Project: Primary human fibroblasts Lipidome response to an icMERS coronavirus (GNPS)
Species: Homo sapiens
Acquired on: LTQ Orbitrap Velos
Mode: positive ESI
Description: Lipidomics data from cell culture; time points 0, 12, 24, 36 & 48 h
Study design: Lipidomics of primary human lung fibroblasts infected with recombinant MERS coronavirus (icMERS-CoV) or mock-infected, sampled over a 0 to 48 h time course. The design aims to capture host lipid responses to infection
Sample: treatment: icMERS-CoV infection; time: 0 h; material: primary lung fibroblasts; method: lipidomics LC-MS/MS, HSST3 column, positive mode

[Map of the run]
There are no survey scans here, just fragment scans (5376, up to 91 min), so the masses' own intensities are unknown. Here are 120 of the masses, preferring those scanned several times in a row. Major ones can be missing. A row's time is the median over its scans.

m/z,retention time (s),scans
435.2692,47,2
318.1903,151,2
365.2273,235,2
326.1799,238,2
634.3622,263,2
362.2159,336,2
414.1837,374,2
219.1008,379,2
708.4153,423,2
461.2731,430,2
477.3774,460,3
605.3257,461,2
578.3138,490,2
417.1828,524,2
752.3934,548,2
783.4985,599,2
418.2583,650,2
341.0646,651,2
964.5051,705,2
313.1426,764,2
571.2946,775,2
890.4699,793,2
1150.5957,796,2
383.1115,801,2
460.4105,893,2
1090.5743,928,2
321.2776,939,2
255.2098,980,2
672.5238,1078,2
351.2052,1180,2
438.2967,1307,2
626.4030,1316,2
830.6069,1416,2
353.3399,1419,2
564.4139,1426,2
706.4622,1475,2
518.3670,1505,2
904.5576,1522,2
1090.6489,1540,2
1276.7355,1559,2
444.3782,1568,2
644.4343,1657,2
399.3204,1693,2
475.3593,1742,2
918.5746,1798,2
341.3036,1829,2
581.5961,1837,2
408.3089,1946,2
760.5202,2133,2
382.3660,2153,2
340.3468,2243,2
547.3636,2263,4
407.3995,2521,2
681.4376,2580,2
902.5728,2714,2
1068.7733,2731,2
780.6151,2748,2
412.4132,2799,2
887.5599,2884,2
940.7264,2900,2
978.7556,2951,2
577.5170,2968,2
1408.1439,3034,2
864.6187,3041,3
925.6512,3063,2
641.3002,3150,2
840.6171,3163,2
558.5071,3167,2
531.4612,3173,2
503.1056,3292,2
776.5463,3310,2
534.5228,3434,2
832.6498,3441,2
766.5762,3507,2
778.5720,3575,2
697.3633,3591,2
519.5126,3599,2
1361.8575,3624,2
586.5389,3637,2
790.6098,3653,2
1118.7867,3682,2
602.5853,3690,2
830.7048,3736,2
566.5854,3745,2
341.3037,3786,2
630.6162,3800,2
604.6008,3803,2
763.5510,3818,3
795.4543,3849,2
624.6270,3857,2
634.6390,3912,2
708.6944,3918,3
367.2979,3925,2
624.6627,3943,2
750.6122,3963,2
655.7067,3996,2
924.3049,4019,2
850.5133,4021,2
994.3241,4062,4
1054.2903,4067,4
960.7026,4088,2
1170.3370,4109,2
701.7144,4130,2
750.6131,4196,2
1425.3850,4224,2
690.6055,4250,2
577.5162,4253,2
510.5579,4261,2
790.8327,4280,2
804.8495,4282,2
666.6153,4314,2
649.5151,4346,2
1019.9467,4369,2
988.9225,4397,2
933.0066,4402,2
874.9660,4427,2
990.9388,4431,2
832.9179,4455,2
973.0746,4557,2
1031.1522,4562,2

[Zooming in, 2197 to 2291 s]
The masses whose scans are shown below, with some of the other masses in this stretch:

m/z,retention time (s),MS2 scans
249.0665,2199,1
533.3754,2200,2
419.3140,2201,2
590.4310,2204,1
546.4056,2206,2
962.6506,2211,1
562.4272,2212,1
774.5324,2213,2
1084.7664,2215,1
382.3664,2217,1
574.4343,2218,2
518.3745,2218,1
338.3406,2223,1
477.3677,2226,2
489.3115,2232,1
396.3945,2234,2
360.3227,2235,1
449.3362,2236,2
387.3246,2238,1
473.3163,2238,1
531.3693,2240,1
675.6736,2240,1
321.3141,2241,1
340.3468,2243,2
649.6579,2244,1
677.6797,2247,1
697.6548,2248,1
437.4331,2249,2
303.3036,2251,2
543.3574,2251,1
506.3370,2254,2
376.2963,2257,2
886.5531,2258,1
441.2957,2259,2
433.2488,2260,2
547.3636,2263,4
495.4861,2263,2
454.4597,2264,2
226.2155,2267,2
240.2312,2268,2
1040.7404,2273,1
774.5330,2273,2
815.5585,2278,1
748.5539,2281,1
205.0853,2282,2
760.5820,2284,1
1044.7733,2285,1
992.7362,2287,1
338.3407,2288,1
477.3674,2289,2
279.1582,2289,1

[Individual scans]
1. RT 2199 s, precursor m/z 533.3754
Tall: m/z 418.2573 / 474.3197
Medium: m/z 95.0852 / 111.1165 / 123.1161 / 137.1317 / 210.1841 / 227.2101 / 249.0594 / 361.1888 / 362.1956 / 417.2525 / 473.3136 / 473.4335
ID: By mass alone: 137.1317 C10H17+, 123.1161 C9H15+, 111.1165 C8H15+, 95.0852 C7H11+.

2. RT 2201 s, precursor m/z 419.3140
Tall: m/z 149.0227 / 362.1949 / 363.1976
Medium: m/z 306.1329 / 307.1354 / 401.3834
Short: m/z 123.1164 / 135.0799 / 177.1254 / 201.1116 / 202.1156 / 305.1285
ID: Likely formula C26H42O4 ([M+H]+, ion C26H43O4+).

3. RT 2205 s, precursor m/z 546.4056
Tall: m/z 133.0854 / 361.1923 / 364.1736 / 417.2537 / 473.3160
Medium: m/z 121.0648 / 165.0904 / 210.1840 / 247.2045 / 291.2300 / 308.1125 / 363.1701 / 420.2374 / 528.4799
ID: By mass alone: 133.0854 C6H13O3+, 121.0648 C8H9O+. Often a marker: 133.0854 (polyethylene glycol unit); isomers are possible.

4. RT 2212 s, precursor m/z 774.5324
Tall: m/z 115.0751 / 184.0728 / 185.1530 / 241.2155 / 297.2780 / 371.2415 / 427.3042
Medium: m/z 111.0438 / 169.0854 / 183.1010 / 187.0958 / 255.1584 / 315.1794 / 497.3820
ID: By mass alone: 115.0751 C6H11O2+, 111.0438 C6H7O2+.

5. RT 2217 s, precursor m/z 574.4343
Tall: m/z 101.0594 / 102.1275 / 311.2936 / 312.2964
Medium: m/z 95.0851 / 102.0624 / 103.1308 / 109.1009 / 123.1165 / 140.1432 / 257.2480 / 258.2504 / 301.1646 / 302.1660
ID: By mass alone: 140.1432 C9H18N+, 123.1165 C9H15+, 109.1009 C8H13+, 102.1275 C6H16N+, 101.0594 C5H9O2+, 95.0851 C7H11+.

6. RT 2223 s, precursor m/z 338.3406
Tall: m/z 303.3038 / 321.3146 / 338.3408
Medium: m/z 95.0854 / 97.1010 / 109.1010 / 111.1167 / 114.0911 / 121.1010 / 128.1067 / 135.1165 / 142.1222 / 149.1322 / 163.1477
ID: Likely formula C22H43NO ([M+H]+, ion C22H44NO+). (p = 0.97). Likely class: Fatty Acyls.
Assigned peaks:
- m/z 95.0854 C7H11+
- m/z 97.1010 C7H13+
- m/z 109.1010 C8H13+
- m/z 111.1167 C8H15+
- m/z 114.0911 C6H12NO+
- m/z 121.1010 C9H13+
- m/z 128.1067 C7H14NO+
- m/z 135.1165 C10H15+
- m/z 142.1222 C8H16NO+
- m/z 149.1322 C11H17+
- m/z 163.1477 C12H19+
- m/z 303.3038 C22H39+
- m/z 321.3146 C22H41O+
- m/z 338.3408 C22H44NO+ precursor

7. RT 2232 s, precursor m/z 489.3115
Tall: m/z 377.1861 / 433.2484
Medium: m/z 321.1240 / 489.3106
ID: Likely formula C29H45O4P ([M+H]+, ion C29H46O4P+). (p = 0.92).
Ranked candidates for C29H45O4P [M+H]+:
- 24% bis(2,4-ditert-butylphenyl) methyl phosphate, COP(=O)(Oc1ccc(C(C)(C)C)cc1C(C)(C)C)Oc1ccc(C(C)(C)C)cc1C(C)(C)C
- 76% not listed
Assigned peaks:
- m/z 321.1240 C17H22O4P+
- m/z 377.1861 C21H30O4P+
- m/z 433.2484 C25H38O4P+
- m/z 489.3106 C29H46O4P+ precursor

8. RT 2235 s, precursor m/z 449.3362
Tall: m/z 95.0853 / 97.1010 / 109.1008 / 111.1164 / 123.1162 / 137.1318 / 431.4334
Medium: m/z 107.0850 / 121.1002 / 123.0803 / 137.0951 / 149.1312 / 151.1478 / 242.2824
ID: By mass alone: 151.1478 C11H19+, 137.1318 C10H17+, 123.1162 C9H15+, 123.0803 C8H11O+, 121.1002 C9H13+, 111.1164 C8H15+, 109.1008 C8H13+, 107.0850 C8H11+, 97.1010 C7H13+, 95.0853 C7H11+.

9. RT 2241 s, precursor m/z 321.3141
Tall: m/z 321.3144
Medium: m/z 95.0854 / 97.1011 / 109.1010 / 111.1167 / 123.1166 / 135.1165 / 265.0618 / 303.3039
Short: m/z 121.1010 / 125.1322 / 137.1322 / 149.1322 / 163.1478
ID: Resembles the [M+H-H2O]+ spectrum of Lactobacillic acid (CCCCCCC1CC1CCCCCCCCCC(=O)O, m/z 279.2682); the precursor differs by +C3H6. That gives C22H41O+.
Assigned peaks:
- m/z 95.0854 C7H11+
- m/z 97.1011 C7H13+
- m/z 109.1010 C8H13+
- m/z 111.1167 C8H15+
- m/z 121.1010 C9H13+
- m/z 123.1166 C9H15+
- m/z 125.1322 C9H17+
- m/z 135.1165 C10H15+
- m/z 137.1322 C10H17+
- m/z 149.1322 C11H17+
- m/z 163.1478 C12H19+
- m/z 303.3039 C22H39+
- m/z 321.3144 C22H41O+ precursor

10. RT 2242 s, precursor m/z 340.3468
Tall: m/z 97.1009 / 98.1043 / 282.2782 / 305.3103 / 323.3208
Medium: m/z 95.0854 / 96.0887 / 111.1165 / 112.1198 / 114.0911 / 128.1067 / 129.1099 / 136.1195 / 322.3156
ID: Ion formula probably C22H44NO+. The selected precursor is its M+2 isotope peak.

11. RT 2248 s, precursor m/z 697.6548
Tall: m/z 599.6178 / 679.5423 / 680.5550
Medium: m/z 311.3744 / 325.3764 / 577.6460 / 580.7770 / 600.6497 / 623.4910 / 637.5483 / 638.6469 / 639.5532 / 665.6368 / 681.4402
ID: Reads as inorganic or metal-containing ion. (p = 0.65)

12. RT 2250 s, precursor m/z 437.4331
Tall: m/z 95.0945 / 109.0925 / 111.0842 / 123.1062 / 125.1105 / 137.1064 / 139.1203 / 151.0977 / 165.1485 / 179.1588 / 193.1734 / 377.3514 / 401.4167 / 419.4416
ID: The ion is C29H57O2+. This scan alone may not settle the call. Much of the strong signal is not assigned to this ion.

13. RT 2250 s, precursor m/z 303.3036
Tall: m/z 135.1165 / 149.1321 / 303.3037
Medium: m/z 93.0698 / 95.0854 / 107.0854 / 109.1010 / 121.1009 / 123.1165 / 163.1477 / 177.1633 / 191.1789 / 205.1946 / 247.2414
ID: The ion is C22H39+. (p = 1.00).
Ranked candidates for C22H38 [M+H]+:
- 11% CCC=CCC=CCC=CCC=CCCCCCCCCC (in silico)
- 89% not listed
Assigned peaks:
- m/z 93.0698 C7H9+
- m/z 95.0854 C7H11+
- m/z 107.0854 C8H11+
- m/z 109.1010 C8H13+
- m/z 121.1009 C9H13+
- m/z 123.1165 C9H15+
- m/z 135.1165 C10H15+
- m/z 149.1321 C11H17+
- m/z 163.1477 C12H19+
- m/z 177.1633 C13H21+
- m/z 191.1789 C14H23+
- m/z 205.1946 C15H25+
- m/z 247.2414 C18H31+
- m/z 303.3037 C22H39+ precursor

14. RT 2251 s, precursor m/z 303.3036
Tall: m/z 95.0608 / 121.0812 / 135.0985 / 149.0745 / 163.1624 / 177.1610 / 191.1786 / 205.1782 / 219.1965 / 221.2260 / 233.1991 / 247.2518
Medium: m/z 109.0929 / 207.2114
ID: The ion is C22H39+. This scan alone may not settle the call. Much of the strong signal is not assigned to this ion.

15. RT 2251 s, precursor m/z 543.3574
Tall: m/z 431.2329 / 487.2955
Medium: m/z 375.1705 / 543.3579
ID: Likely formula C33H51O4P ([M+H]+, ion C33H52O4P+). (p = 0.91).
Assigned peaks:
- m/z 375.1705 C21H28O4P+
- m/z 431.2329 C25H36O4P+
- m/z 487.2955 C29H44O4P+
- m/z 543.3579 C33H52O4P+ precursor

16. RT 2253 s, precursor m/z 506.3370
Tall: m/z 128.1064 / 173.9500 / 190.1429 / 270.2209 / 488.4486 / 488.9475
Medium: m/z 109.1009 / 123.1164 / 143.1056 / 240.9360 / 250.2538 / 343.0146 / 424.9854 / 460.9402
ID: Ion formula probably C29H49NO4P+. This ion alone may not settle the call.

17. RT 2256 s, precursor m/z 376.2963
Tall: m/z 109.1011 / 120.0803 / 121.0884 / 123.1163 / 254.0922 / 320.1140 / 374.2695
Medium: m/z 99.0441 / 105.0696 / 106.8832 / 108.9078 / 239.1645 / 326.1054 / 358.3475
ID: By mass alone: 123.1163 C9H15+, 120.0803 C8H10N+, 109.1011 C8H13+, 105.0696 C8H9+, 99.0441 C5H7O2+. Often a marker: 120.0803 (phenylalanine immonium); isomers are possible. Ranked ion formulas (unconfirmed): C20H43NO3P+, score 0.09.

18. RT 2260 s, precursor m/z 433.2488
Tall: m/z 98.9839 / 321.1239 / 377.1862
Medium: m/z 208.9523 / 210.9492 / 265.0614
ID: Ion formula probably C25H38O4P+. This scan alone may not settle the call. (p = 0.61).
Assigned peaks:
- m/z 98.9839 H4O4P+
- m/z 265.0614 C13H14O4P+
- m/z 321.1239 C17H22O4P+
- m/z 377.1862 C21H30O4P+

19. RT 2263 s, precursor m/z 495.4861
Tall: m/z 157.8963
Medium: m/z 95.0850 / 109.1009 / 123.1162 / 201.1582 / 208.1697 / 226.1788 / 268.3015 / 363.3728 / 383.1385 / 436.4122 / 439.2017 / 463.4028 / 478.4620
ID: The ion is C31H63N2O2+. This scan alone may not settle the call.

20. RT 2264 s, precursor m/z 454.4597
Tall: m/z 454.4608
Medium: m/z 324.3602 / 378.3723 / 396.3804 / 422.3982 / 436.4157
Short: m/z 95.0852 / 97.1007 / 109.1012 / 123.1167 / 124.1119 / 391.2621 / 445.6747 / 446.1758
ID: Ion formula probably C29H60NO2+. This scan alone may not settle the call.

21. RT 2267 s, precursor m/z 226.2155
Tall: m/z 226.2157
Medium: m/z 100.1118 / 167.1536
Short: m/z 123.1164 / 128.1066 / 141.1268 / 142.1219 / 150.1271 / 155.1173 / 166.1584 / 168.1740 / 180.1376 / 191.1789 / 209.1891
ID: Ion formula probably C14H28NO+. The call may need more than this one scan. (p = 0.84).
Assigned peaks:
- m/z 100.1118 C6H14N+
- m/z 123.1164 C9H15+
- m/z 128.1066 C7H14NO+
- m/z 141.1268 C9H17O+
- m/z 142.1219 C8H16NO+
- m/z 166.1584 C11H20N+
- m/z 168.1740 C11H22N+
- m/z 191.1789 C14H23+
- m/z 209.1891 C14H25O+
- m/z 226.2157 C14H28NO+ precursor

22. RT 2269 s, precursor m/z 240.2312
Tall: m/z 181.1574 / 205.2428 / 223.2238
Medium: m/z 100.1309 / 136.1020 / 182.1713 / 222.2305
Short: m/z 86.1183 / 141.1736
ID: Ion formula probably C15H30NO+. Much of the strong signal is not assigned to this ion.

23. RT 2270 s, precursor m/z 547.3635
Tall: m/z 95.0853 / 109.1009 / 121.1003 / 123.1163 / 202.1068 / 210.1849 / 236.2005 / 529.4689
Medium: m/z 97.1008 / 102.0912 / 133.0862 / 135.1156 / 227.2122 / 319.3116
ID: By mass alone: 133.0862 C6H13O3+, 123.1163 C9H15+, 121.1003 C9H13+, 109.1009 C8H13+, 102.0912 C5H12NO+, 97.1008 C7H13+, 95.0853 C7H11+. Often a marker: 133.0862 (polyethylene glycol unit); isomers are possible.

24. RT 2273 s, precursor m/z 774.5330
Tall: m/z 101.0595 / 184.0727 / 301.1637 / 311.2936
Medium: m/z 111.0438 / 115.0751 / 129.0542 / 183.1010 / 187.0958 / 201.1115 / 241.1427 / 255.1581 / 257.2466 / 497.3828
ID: By mass alone: 129.0542 C6H9O3+, 115.0751 C6H11O2+, 111.0438 C6H7O2+, 101.0595 C5H9O2+.

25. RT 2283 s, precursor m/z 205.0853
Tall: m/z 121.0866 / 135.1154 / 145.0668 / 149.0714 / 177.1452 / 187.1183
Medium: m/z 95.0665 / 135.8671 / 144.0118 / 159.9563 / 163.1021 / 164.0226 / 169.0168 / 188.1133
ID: The ion is C12H13O3+. This scan alone may not settle the call. Much of the strong signal is not assigned to this ion.

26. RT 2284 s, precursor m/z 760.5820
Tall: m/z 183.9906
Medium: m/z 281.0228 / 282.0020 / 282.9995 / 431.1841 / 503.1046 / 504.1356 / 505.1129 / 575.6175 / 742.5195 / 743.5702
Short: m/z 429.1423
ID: The ion is C42H83NO8P+. (p = 0.95).
Assigned peaks:
- m/z 183.9906 C7H5O4P+•

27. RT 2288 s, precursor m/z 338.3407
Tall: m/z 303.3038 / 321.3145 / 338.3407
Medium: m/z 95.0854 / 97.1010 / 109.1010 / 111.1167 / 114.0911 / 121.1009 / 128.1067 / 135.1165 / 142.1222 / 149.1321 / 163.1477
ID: Likely formula C22H43NO ([M+H]+, ion C22H44NO+). (p = 0.97).
Assigned peaks:
- m/z 95.0854 C7H11+
- m/z 97.1010 C7H13+
- m/z 109.1010 C8H13+
- m/z 111.1167 C8H15+
- m/z 114.0911 C6H12NO+
- m/z 121.1009 C9H13+
- m/z 128.1067 C7H14NO+
- m/z 135.1165 C10H15+
- m/z 142.1222 C8H16NO+
- m/z 149.1321 C11H17+
- m/z 163.1477 C12H19+
- m/z 303.3038 C22H39+
- m/z 321.3145 C22H41O+
- m/z 338.3407 C22H44NO+ precursor

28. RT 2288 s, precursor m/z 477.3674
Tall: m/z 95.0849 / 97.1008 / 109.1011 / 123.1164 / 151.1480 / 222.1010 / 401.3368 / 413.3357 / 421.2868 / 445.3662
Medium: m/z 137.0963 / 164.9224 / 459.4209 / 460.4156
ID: By mass alone: 151.1480 C11H19+, 137.0963 C9H13O+, 123.1164 C9H15+, 109.1011 C8H13+, 97.1008 C7H13+, 95.0849 C7H11+. Ranked ion formulas (unconfirmed): C28H49N2O4+, score 0.30.

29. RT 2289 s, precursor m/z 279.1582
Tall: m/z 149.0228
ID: Formula C16H22O4, ion [M+H]+. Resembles Dibutyl phthalate (CCCCOC(=O)c1ccccc1C(=O)OCCCC) but not peak for peak; possibly an isomer.
Assigned peaks:
- m/z 149.0228 C8H5O3+

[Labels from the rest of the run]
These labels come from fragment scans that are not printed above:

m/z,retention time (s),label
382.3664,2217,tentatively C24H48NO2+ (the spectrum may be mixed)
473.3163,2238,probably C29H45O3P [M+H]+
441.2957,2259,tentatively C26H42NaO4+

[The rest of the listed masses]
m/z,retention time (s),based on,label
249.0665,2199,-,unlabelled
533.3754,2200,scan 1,unlabelled
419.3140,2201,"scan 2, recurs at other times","probably C26H42O4 [M+H]+ (perhaps background, or a peak's tail)"
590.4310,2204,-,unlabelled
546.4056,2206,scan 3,unlabelled
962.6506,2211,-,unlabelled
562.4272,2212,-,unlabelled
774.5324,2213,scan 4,unlabelled
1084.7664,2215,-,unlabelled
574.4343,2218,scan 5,unlabelled
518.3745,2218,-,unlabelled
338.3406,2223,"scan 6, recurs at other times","probably C22H43NO [M+H]+ (perhaps background, or a peak's tail)"
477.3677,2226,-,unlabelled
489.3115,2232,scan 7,probably C29H45O4P [M+H]+
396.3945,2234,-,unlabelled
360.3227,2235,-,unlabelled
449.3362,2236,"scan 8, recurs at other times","unlabelled (perhaps background, or a peak's tail)"
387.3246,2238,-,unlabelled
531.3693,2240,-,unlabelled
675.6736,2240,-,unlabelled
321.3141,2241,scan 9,C22H41O+
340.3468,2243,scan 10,perhaps an isotope peak of C22H44NO+
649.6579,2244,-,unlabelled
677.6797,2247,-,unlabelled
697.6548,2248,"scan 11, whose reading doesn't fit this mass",unlabelled
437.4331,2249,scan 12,probably C29H57O2+ (the spectrum may be mixed)
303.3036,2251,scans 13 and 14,C22H39+
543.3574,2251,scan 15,probably C33H51O4P [M+H]+
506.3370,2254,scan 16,tentatively C29H49NO4P+
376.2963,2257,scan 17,unlabelled
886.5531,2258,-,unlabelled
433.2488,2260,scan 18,tentatively C25H38O4P+
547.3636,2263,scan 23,unlabelled
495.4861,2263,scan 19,probably C31H63N2O2+
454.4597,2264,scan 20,tentatively C29H60NO2+
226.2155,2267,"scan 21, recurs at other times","tentatively C14H28NO+ (perhaps background, or a peak's tail)"
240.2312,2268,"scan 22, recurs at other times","tentatively C15H30NO+ (the spectrum may be mixed) (perhaps background, or a peak's tail)"
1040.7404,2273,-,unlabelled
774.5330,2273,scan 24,unlabelled
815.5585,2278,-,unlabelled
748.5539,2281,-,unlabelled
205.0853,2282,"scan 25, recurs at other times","probably C12H13O3+ (the spectrum may be mixed) (perhaps background, or a peak's tail)"
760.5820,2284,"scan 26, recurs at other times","C42H83NO8P+ (perhaps background, or a peak's tail)"
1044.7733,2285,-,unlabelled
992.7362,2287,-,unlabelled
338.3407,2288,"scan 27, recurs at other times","probably C22H43NO [M+H]+ (perhaps background, or a peak's tail)"
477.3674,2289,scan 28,unlabelled
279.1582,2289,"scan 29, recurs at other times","tentatively Dibutyl phthalate or an isomer, C16H22O4 [M+H]+, usually a lab contaminant (perhaps background, or a peak's tail)"